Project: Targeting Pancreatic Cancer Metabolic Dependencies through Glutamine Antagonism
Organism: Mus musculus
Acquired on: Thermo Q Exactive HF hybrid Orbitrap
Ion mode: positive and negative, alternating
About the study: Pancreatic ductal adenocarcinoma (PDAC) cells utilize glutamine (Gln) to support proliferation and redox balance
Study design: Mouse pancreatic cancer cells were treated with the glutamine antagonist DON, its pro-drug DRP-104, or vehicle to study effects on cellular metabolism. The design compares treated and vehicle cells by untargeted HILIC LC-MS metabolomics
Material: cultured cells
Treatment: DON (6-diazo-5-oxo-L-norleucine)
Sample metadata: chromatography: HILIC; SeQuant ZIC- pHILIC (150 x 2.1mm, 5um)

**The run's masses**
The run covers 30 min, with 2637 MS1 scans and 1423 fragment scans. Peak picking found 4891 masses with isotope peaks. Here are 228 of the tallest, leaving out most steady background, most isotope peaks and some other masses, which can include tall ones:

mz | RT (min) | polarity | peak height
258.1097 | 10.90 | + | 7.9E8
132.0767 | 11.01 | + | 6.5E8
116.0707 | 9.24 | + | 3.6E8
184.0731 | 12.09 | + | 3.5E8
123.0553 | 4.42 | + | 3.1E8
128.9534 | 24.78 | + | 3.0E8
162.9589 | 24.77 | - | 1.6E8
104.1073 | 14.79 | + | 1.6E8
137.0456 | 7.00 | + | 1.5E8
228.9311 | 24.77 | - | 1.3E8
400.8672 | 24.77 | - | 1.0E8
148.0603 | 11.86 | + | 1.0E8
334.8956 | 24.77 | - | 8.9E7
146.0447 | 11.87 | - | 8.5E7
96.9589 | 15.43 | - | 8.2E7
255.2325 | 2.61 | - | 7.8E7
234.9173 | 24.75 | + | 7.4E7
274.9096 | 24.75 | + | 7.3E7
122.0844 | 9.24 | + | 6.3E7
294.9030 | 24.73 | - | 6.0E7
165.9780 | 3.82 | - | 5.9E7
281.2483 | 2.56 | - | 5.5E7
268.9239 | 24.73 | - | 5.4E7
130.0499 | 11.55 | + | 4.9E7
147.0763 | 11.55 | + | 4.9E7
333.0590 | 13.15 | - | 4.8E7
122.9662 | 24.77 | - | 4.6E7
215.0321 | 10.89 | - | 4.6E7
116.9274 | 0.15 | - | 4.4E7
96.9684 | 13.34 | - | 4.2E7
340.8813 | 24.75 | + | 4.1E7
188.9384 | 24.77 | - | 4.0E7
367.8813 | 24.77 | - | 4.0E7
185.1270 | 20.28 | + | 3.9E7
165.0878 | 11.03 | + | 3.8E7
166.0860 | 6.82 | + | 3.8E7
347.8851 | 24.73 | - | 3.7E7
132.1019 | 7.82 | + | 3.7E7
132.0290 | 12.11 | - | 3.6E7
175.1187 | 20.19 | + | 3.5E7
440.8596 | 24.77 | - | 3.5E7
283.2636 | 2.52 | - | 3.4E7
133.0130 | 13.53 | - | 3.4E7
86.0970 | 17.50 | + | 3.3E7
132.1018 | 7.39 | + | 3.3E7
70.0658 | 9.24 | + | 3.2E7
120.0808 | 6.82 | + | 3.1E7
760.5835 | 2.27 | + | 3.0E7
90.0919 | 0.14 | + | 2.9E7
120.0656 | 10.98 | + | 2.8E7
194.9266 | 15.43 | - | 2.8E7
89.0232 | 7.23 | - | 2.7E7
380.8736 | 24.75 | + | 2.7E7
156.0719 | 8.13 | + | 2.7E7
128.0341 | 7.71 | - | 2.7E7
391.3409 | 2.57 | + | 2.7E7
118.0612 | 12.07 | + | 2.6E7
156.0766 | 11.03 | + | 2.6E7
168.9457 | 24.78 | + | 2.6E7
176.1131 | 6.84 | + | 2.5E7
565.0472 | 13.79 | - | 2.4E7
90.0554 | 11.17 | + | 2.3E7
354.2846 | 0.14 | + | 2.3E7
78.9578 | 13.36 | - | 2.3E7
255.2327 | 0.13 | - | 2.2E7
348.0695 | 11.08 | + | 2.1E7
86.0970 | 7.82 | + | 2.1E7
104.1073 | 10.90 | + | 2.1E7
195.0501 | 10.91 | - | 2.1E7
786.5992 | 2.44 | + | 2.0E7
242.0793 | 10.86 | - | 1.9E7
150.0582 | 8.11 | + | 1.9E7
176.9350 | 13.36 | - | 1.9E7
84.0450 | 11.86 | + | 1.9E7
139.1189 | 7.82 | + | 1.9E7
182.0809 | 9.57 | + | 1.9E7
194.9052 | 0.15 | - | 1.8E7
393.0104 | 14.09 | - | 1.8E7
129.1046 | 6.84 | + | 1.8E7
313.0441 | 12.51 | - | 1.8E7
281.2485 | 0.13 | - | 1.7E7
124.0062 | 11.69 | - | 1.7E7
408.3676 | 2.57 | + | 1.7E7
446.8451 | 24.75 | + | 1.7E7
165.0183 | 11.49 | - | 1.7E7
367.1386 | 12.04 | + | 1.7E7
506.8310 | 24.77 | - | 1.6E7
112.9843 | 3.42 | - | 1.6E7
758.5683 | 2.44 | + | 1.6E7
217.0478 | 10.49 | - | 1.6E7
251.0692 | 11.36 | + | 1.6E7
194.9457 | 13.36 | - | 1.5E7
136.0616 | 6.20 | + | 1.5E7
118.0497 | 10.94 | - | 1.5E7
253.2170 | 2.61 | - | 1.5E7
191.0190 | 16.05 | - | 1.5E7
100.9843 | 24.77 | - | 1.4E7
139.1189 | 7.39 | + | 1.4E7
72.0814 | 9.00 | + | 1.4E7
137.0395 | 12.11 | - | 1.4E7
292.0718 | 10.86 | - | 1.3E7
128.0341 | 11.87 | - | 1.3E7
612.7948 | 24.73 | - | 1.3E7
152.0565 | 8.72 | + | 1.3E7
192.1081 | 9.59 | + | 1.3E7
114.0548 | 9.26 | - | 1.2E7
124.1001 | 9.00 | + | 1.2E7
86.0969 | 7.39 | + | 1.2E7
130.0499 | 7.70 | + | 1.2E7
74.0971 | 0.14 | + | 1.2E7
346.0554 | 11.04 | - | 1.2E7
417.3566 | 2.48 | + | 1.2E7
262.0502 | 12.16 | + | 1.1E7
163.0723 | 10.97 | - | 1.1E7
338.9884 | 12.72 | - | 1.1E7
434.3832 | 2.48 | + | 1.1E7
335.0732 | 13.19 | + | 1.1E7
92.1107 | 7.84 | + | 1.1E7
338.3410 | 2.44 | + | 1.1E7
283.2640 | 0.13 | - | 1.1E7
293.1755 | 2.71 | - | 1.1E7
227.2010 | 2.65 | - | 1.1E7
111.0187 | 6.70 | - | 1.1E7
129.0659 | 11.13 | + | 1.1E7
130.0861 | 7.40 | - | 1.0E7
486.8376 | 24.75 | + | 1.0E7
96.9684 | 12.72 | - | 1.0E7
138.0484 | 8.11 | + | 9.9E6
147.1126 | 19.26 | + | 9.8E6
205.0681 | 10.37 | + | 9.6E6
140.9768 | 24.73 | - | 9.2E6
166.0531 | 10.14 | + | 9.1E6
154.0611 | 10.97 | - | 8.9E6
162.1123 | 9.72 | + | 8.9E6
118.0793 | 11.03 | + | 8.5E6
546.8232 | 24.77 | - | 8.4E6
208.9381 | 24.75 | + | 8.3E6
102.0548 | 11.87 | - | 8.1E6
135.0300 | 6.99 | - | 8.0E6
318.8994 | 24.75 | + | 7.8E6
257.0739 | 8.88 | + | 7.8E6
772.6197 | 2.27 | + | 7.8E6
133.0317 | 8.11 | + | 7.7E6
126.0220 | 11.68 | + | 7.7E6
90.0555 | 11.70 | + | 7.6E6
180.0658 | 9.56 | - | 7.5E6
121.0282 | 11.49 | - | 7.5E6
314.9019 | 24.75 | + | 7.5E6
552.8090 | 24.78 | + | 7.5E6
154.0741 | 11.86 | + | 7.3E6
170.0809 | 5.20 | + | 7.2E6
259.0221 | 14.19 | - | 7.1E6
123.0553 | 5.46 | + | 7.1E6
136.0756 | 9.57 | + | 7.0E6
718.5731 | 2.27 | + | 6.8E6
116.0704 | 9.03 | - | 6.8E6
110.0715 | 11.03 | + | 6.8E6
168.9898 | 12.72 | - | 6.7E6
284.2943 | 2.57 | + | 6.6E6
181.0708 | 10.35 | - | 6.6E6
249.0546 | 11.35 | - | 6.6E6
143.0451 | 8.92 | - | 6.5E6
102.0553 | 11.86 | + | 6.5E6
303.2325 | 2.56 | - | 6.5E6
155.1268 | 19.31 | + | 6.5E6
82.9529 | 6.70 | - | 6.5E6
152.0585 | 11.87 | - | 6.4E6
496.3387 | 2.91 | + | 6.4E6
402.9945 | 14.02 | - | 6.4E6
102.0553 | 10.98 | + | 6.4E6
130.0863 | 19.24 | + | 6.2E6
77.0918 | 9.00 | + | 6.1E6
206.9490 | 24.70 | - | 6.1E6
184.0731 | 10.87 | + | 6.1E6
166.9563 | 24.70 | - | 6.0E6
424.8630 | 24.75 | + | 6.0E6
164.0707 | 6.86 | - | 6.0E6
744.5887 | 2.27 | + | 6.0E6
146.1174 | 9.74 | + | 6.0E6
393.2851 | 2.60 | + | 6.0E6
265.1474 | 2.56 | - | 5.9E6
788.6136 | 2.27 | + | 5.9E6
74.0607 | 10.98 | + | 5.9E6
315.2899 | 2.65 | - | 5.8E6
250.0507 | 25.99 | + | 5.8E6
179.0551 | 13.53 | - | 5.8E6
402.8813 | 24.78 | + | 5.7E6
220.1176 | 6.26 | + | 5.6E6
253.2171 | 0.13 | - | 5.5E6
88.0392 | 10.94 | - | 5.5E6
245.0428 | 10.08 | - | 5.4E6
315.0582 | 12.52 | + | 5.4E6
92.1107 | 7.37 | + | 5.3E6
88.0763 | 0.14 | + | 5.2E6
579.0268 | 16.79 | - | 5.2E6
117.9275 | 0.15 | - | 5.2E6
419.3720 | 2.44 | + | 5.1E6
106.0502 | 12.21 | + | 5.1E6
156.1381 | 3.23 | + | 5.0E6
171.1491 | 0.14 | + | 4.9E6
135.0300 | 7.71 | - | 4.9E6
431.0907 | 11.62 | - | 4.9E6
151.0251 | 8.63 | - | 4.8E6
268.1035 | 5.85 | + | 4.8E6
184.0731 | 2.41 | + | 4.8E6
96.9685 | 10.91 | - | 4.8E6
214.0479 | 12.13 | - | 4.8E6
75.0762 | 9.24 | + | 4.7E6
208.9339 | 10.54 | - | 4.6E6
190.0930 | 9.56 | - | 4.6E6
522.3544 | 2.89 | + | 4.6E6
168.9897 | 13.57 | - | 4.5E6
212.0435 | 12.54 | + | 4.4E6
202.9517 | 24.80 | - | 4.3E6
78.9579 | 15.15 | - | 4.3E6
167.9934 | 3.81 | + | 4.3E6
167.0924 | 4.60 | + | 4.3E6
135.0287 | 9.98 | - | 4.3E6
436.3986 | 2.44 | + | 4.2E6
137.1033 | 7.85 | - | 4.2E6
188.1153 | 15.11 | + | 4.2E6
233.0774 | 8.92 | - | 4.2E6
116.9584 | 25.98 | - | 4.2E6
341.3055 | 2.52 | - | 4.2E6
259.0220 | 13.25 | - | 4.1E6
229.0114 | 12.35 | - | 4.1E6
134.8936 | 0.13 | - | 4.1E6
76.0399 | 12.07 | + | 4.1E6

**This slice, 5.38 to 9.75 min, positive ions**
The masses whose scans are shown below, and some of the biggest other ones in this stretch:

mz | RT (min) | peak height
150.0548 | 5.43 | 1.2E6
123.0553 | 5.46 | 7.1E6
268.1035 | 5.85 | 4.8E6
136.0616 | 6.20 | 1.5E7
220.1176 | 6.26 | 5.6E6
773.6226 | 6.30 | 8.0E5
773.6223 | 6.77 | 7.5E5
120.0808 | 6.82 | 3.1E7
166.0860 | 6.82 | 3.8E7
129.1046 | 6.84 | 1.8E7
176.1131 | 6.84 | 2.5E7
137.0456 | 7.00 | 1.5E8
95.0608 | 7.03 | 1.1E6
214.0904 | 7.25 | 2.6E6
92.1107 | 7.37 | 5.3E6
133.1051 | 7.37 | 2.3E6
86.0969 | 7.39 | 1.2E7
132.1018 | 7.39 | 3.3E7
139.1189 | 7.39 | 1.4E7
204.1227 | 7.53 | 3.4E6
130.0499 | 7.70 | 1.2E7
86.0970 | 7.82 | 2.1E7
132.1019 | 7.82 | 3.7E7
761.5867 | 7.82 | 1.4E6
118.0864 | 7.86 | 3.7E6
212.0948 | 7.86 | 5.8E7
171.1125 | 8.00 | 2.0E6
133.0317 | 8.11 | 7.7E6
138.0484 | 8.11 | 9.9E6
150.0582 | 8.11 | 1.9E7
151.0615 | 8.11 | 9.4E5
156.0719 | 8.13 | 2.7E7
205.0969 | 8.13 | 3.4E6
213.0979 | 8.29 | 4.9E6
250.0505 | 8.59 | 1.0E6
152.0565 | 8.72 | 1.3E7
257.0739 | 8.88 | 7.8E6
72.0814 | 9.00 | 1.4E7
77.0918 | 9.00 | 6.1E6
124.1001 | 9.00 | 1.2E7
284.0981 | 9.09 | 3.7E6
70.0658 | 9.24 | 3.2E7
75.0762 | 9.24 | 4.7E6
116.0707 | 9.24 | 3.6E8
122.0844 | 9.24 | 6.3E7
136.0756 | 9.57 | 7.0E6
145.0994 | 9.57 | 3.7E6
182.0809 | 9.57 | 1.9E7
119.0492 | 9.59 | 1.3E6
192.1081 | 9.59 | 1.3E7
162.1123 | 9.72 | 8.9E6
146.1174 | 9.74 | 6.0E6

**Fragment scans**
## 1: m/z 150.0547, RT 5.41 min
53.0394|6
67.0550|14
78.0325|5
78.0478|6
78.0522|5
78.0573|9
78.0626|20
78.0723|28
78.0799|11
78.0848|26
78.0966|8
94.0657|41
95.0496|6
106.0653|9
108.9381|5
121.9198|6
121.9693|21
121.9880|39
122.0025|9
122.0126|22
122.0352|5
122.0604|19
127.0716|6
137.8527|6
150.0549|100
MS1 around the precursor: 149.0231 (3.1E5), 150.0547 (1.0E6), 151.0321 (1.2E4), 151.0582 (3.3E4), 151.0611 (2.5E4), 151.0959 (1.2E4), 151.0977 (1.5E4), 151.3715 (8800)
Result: Ion formula probably C8H8NO2+.

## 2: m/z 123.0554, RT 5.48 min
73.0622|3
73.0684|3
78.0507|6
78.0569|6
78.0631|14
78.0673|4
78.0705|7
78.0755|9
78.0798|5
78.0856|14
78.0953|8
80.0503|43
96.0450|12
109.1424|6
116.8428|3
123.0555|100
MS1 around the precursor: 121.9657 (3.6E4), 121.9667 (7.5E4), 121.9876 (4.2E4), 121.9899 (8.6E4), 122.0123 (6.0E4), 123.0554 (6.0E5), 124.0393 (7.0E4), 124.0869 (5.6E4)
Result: Neutral losses: HCN to 96.0450, HNCO to 80.0503. Fragments with one fitting formula: 96.0450 C5H6NO+, 80.0503 C5H6N+. No confident formula. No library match.

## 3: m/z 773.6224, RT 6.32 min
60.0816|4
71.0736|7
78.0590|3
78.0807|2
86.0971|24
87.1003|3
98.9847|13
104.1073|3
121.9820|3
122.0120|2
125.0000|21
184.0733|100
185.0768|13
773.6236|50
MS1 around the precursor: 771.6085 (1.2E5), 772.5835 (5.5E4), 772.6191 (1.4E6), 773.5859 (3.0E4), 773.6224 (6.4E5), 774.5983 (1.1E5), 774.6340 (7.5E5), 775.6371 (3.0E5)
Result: Lipid PC O-36:2 (C44H86NO7P, [M+H]+); chains and positions are not fixed. What was isolated is the M+1 isotope of that ion. (p = 0.91)

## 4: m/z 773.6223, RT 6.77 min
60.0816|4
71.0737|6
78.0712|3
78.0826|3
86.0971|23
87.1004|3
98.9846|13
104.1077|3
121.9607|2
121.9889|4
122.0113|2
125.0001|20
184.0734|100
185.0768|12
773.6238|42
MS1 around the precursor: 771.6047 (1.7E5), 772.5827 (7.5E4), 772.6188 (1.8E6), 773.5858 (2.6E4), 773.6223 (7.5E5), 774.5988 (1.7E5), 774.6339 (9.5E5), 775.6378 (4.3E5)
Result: Likely the lipid PC O-36:2 (C44H86NO7P, [M+H]+). What was isolated is the M+1 isotope of that ion. (p = 0.87)

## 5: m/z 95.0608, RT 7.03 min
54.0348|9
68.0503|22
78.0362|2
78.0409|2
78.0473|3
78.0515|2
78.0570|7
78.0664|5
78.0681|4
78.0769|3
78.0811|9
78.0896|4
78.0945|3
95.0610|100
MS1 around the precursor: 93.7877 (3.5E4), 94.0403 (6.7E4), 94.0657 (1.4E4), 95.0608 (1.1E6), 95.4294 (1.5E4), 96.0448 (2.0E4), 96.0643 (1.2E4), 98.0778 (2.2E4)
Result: The ion is C5H7N2+.

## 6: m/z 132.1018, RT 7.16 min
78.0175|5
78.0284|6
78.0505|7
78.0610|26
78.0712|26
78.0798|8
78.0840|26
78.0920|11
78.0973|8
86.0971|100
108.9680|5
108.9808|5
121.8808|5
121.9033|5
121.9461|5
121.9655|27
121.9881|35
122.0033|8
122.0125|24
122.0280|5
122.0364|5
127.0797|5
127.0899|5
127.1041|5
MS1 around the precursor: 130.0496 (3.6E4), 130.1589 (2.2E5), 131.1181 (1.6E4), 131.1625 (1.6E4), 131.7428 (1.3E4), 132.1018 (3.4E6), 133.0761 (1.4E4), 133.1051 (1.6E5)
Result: Ion C6H14NO2+, likely [M+H]+ of C6H13NO2; structure open. Some main peaks are unassigned, so the spectrum may be mixed.

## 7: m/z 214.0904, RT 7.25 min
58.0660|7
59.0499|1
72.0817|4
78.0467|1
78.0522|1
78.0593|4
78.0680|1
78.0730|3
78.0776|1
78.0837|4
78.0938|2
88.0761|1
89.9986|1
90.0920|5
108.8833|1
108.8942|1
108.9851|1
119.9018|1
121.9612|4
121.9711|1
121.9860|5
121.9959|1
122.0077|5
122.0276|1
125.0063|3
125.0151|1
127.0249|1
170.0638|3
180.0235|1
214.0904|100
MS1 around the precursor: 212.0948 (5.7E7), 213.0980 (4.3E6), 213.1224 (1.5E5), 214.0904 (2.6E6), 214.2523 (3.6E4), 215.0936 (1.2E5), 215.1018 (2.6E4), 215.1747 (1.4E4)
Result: Fragments with one fitting formula: 90.0920 C4H12NO+, 88.0761 C4H10NO+, 72.0817 C4H10N+, 59.0499 C3H7O+, 58.0660 C3H8N+. No confident formula. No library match.

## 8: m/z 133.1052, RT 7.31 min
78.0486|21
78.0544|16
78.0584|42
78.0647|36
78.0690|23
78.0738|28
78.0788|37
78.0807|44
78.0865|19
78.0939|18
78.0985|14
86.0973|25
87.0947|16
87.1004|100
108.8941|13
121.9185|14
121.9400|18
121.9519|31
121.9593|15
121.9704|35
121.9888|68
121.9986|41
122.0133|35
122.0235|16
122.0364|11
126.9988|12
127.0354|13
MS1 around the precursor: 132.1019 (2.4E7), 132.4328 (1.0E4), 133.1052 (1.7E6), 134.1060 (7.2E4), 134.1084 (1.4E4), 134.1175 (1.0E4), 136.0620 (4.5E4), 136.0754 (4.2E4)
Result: Ion formula probably C6H14NO2+. What was isolated is the M+1 isotope of that ion.

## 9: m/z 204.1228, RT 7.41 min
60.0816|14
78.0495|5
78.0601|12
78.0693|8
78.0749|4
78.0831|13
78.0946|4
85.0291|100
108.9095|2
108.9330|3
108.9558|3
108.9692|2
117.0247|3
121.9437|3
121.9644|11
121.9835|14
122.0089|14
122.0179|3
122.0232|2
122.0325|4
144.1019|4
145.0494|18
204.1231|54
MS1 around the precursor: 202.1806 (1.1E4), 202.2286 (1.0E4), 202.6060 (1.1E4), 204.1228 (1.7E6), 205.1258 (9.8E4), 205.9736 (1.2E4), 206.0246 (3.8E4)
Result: [M]+ of C9H18NO4; best candidate, uncertain: Acetylcarnitine, CC(=O)OC(CC(=O)O)C[N+](C)(C)C. A better scan would help confirm this. (p = 0.54).
Annotated peaks:
- 60.0816 C3H10N+
- 85.0291 C4H5O2+
- 145.0494 C6H9O4+ loss of C3H9N
- 204.1231 C9H18NO4+ precursor
Candidates for C9H18NO4 [M]+, with the chance of each:
- 54% Acetylcarnitine, CC(=O)OC(CC(=O)O)C[N+](C)(C)C
- 46% not listed

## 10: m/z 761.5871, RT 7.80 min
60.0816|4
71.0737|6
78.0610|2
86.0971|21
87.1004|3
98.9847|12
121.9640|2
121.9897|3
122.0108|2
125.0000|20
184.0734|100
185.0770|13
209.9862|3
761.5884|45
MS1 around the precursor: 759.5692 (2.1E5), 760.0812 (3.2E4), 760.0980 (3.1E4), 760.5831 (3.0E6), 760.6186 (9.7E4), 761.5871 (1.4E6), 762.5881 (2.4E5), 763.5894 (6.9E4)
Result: The ion is C42H83NO8P+. (p = 0.95) Class: Glycerophospholipids. What was isolated is the M+1 isotope of that ion.

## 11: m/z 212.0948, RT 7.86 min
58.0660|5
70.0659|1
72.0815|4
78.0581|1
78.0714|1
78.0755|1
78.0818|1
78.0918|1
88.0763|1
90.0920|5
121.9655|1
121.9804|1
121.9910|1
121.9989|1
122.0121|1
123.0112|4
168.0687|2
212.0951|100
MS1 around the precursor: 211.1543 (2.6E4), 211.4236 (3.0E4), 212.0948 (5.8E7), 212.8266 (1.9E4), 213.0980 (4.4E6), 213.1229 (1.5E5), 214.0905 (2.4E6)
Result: The ion is C7H18NO4S+. (p = 0.96). Class: Organic sulfonic acids and derivatives. A better scan would help confirm this.
Annotated peaks:
- 58.0660 C3H8N+
- 70.0659 C4H8N+
- 72.0815 C4H10N+
- 88.0763 C4H10NO+
- 90.0920 C4H12NO+
- 123.0112 C3H7O3S+ loss of C4H11NO
- 212.0951 C7H18NO4S+ precursor
Candidates for C7H17NO4S [M+H]+, with the chance of each:
- 34% C[N+](C)(CCO)CCCS(=O)(=O)[O-]
- 66% not listed

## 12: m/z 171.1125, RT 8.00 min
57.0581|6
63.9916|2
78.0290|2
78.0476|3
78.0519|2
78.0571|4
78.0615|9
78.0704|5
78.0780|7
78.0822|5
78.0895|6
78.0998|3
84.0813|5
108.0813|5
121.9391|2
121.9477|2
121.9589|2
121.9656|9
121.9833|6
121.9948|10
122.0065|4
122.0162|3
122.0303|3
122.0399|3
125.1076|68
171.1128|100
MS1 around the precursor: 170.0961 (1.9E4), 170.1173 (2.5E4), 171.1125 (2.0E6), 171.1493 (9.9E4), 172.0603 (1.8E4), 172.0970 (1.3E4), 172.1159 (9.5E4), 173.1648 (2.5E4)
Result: The ion is C8H15N2O2+. (p = 0.93). Class: Carboxylic acids and derivatives.
Annotated peaks:
- 84.0813 C5H10N+ loss of C3H5NO2
- 108.0813 C7H10N+ loss of CH5NO2
- 125.1076 C7H13N2+ loss of CH2O2
- 171.1128 C8H15N2O2+ precursor

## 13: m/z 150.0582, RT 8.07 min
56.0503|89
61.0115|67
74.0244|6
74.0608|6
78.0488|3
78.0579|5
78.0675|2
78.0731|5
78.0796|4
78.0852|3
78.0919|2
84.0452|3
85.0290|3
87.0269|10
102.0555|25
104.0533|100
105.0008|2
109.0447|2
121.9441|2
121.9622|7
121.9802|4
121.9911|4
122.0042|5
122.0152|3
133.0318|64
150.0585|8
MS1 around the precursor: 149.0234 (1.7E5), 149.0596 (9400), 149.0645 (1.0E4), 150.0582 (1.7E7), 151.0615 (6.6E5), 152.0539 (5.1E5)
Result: C5H11NO2S, seen as [M+H]+. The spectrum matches Methionine, CSCCC(N)C(=O)O (MSI level 2).
Annotated peaks:
- 56.0503 C3H6N+ loss of C2H6O2S
- 61.0115 C2H5S+ loss of C3H7NO2
- 74.0244 C2H4NO2+ loss of C3H8S
- 74.0608 C3H8NO+ loss of C2H4OS
- 84.0452 C4H6NO+
- 85.0290 C4H5O2+
- 87.0269 C4H7S+ loss of CH5NO2
- 102.0555 C4H8NO2+ loss of CH4S
- 104.0533 C4H10NS+ loss of CH2O2
- 133.0318 C5H9O2S+ loss of NH3
- 150.0585 C5H12NO2S+ precursor

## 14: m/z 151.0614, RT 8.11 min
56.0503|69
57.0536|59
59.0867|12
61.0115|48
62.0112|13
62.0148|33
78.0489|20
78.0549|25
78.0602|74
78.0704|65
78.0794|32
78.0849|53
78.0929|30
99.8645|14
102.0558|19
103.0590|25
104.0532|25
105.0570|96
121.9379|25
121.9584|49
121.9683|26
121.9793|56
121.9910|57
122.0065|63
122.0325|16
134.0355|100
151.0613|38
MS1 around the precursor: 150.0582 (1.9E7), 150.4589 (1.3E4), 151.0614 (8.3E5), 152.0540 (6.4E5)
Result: The ion is C5H12NO2S+. What was isolated is the M+1 isotope of that ion.

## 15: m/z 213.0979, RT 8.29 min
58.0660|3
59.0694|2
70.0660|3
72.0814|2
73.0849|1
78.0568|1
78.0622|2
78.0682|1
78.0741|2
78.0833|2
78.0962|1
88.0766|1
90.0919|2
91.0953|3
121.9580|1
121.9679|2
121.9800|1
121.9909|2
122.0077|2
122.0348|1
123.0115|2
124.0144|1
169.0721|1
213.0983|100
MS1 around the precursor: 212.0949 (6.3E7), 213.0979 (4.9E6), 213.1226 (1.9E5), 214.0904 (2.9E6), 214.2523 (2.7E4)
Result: Neutral losses: C3H9NO2 to 122.0348. Fragments with one fitting formula: 122.0348 C5H4N3O+, 90.0919 C4H12NO+, 88.0766 C4H10NO+, 72.0814 C4H10N+, 70.0660 C4H8N+, 58.0660 C3H8N+. Commonly read as 70.0660 (proline immonium), though other structures fit. No confident formula. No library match.

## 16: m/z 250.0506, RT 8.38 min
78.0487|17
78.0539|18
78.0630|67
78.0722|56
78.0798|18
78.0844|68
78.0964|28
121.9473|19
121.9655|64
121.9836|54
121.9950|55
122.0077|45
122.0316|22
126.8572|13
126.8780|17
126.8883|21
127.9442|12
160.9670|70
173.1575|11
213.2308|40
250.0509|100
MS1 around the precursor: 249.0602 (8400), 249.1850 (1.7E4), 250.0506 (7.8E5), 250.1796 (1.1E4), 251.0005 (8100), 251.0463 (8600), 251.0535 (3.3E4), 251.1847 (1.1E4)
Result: Reads as inorganic or metal-containing ion. A better scan would help confirm this. (p = 0.78)

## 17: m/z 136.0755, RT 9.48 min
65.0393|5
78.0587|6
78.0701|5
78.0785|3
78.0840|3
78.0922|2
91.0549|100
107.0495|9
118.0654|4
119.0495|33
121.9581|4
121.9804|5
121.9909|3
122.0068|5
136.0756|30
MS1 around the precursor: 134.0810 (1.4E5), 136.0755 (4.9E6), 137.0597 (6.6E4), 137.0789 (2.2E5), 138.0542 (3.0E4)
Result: The ion is C8H10NO+. May be an in-source fragment. (p = 1.00).
Annotated peaks:
- 65.0393 C5H5+ loss of C3H5NO
- 91.0549 C7H7+ loss of CH3NO
- 107.0495 C7H7O+ loss of CH3N
- 119.0495 C8H7O+ loss of NH3
- 136.0756 C8H10NO+ precursor

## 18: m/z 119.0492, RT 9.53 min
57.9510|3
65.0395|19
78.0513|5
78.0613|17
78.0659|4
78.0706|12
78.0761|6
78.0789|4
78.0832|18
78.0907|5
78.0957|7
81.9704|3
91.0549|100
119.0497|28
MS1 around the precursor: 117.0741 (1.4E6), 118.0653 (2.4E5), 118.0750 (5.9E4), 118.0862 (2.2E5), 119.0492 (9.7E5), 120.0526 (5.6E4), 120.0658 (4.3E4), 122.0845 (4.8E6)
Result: Comes out with scan 17, which has this ion among its fragments, so it may be a piece broken off in the ion source. From this scan alone: The ion is C8H7O+. This ion alone may not settle the call. (p = 0.93).
Annotated peaks:
- 65.0395 C5H5+ loss of C3H2O
- 91.0549 C7H7+ loss of CO
- 119.0497 C8H7O+ precursor

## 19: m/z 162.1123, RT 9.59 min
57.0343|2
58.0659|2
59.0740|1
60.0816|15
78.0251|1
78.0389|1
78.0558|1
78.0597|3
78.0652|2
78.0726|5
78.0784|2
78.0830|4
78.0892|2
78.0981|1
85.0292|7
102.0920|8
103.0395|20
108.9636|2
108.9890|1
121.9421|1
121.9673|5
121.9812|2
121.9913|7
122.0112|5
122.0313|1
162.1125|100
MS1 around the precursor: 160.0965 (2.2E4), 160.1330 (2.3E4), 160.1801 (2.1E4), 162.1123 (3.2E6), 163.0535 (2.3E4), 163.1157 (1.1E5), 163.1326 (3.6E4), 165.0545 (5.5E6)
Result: The ion is C7H16NO3+. (p = 1.00).
Annotated peaks:
- 57.0343 C3H5O+
- 58.0659 C3H8N+
- 60.0816 C3H10N+
- 78.0558 C2H8NO2+ loss of C5H8O
- 85.0292 C4H5O2+
- 102.0920 C5H12NO+ loss of C2H4O2
- 103.0395 C4H7O3+ loss of C3H9N
- 162.1125 C7H16NO3+ precursor

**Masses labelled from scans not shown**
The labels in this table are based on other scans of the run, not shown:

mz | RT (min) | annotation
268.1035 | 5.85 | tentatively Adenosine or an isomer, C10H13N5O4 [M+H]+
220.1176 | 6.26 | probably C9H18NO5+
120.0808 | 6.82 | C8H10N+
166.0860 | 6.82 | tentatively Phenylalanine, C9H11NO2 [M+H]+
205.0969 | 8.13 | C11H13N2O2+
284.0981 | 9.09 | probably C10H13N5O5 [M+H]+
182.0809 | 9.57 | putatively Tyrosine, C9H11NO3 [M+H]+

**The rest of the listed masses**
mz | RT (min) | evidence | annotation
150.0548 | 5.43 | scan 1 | tentatively C8H8NO2+
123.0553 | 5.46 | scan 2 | not assigned
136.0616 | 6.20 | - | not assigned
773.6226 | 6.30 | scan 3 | perhaps an isotope peak of C44H87NO7P+
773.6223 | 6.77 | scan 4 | perhaps an isotope peak of C44H87NO7P+
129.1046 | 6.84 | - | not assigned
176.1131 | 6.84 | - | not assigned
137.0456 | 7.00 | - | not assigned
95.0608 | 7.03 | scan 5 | probably C5H7N2+
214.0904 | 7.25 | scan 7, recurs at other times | not assigned (perhaps background, or a peak's tail)
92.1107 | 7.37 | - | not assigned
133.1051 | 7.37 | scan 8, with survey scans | probably an isotope peak of 132.1018
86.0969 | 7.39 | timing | probably an in-source fragment of the molecule that gives 132.1018 (C6H13NO2)
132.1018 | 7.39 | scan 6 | probably C6H13NO2 [M+H]+ (the spectrum may be mixed)
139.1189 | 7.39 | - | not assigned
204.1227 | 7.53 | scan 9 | tentatively Acetylcarnitine, C9H18NO4 [M]+
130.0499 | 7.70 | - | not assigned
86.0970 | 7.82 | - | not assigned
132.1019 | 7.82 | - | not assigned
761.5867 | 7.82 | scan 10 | perhaps an isotope peak of C42H83NO8P+
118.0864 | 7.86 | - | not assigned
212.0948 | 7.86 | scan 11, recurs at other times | probably C7H18NO4S+ (perhaps background, or a peak's tail)
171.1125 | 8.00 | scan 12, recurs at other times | C8H15N2O2+ (perhaps background, or a peak's tail)
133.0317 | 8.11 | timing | probably [M+H-NH3]+ of the molecule that gives 150.0582 (putatively Methionine)
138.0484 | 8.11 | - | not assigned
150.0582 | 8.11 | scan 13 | putatively Methionine, C5H11NO2S [M+H]+
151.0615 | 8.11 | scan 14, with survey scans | probably an isotope peak of 150.0582
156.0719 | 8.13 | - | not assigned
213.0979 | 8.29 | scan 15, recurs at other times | not assigned (perhaps background, or a peak's tail)
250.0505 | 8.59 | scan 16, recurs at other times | probably an inorganic or metal-containing ion (perhaps background, or a peak's tail)
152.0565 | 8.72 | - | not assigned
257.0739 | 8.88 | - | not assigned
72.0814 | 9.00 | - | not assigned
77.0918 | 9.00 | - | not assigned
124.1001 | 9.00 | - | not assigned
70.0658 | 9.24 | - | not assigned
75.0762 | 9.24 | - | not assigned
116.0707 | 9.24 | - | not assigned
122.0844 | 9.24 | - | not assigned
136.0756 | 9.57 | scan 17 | C8H10NO+
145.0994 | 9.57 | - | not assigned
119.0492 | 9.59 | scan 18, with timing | C8H7O+, probably an in-source fragment of the molecule that gives 136.0756 (C8H10NO+)
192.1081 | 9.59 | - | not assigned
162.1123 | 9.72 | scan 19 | C7H16NO3+
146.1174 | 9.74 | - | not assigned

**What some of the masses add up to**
- At 7.39 min, 2 masses probably come from one molecule, C6H13NO2: 132.1018 [M+H]+ and 86.0969 fragment.
- At 8.11 min, 2 masses probably come from one molecule, putatively Methionine (C5H11NO2S): 150.0582 [M+H]+ and 133.0317 [M+H-NH3]+.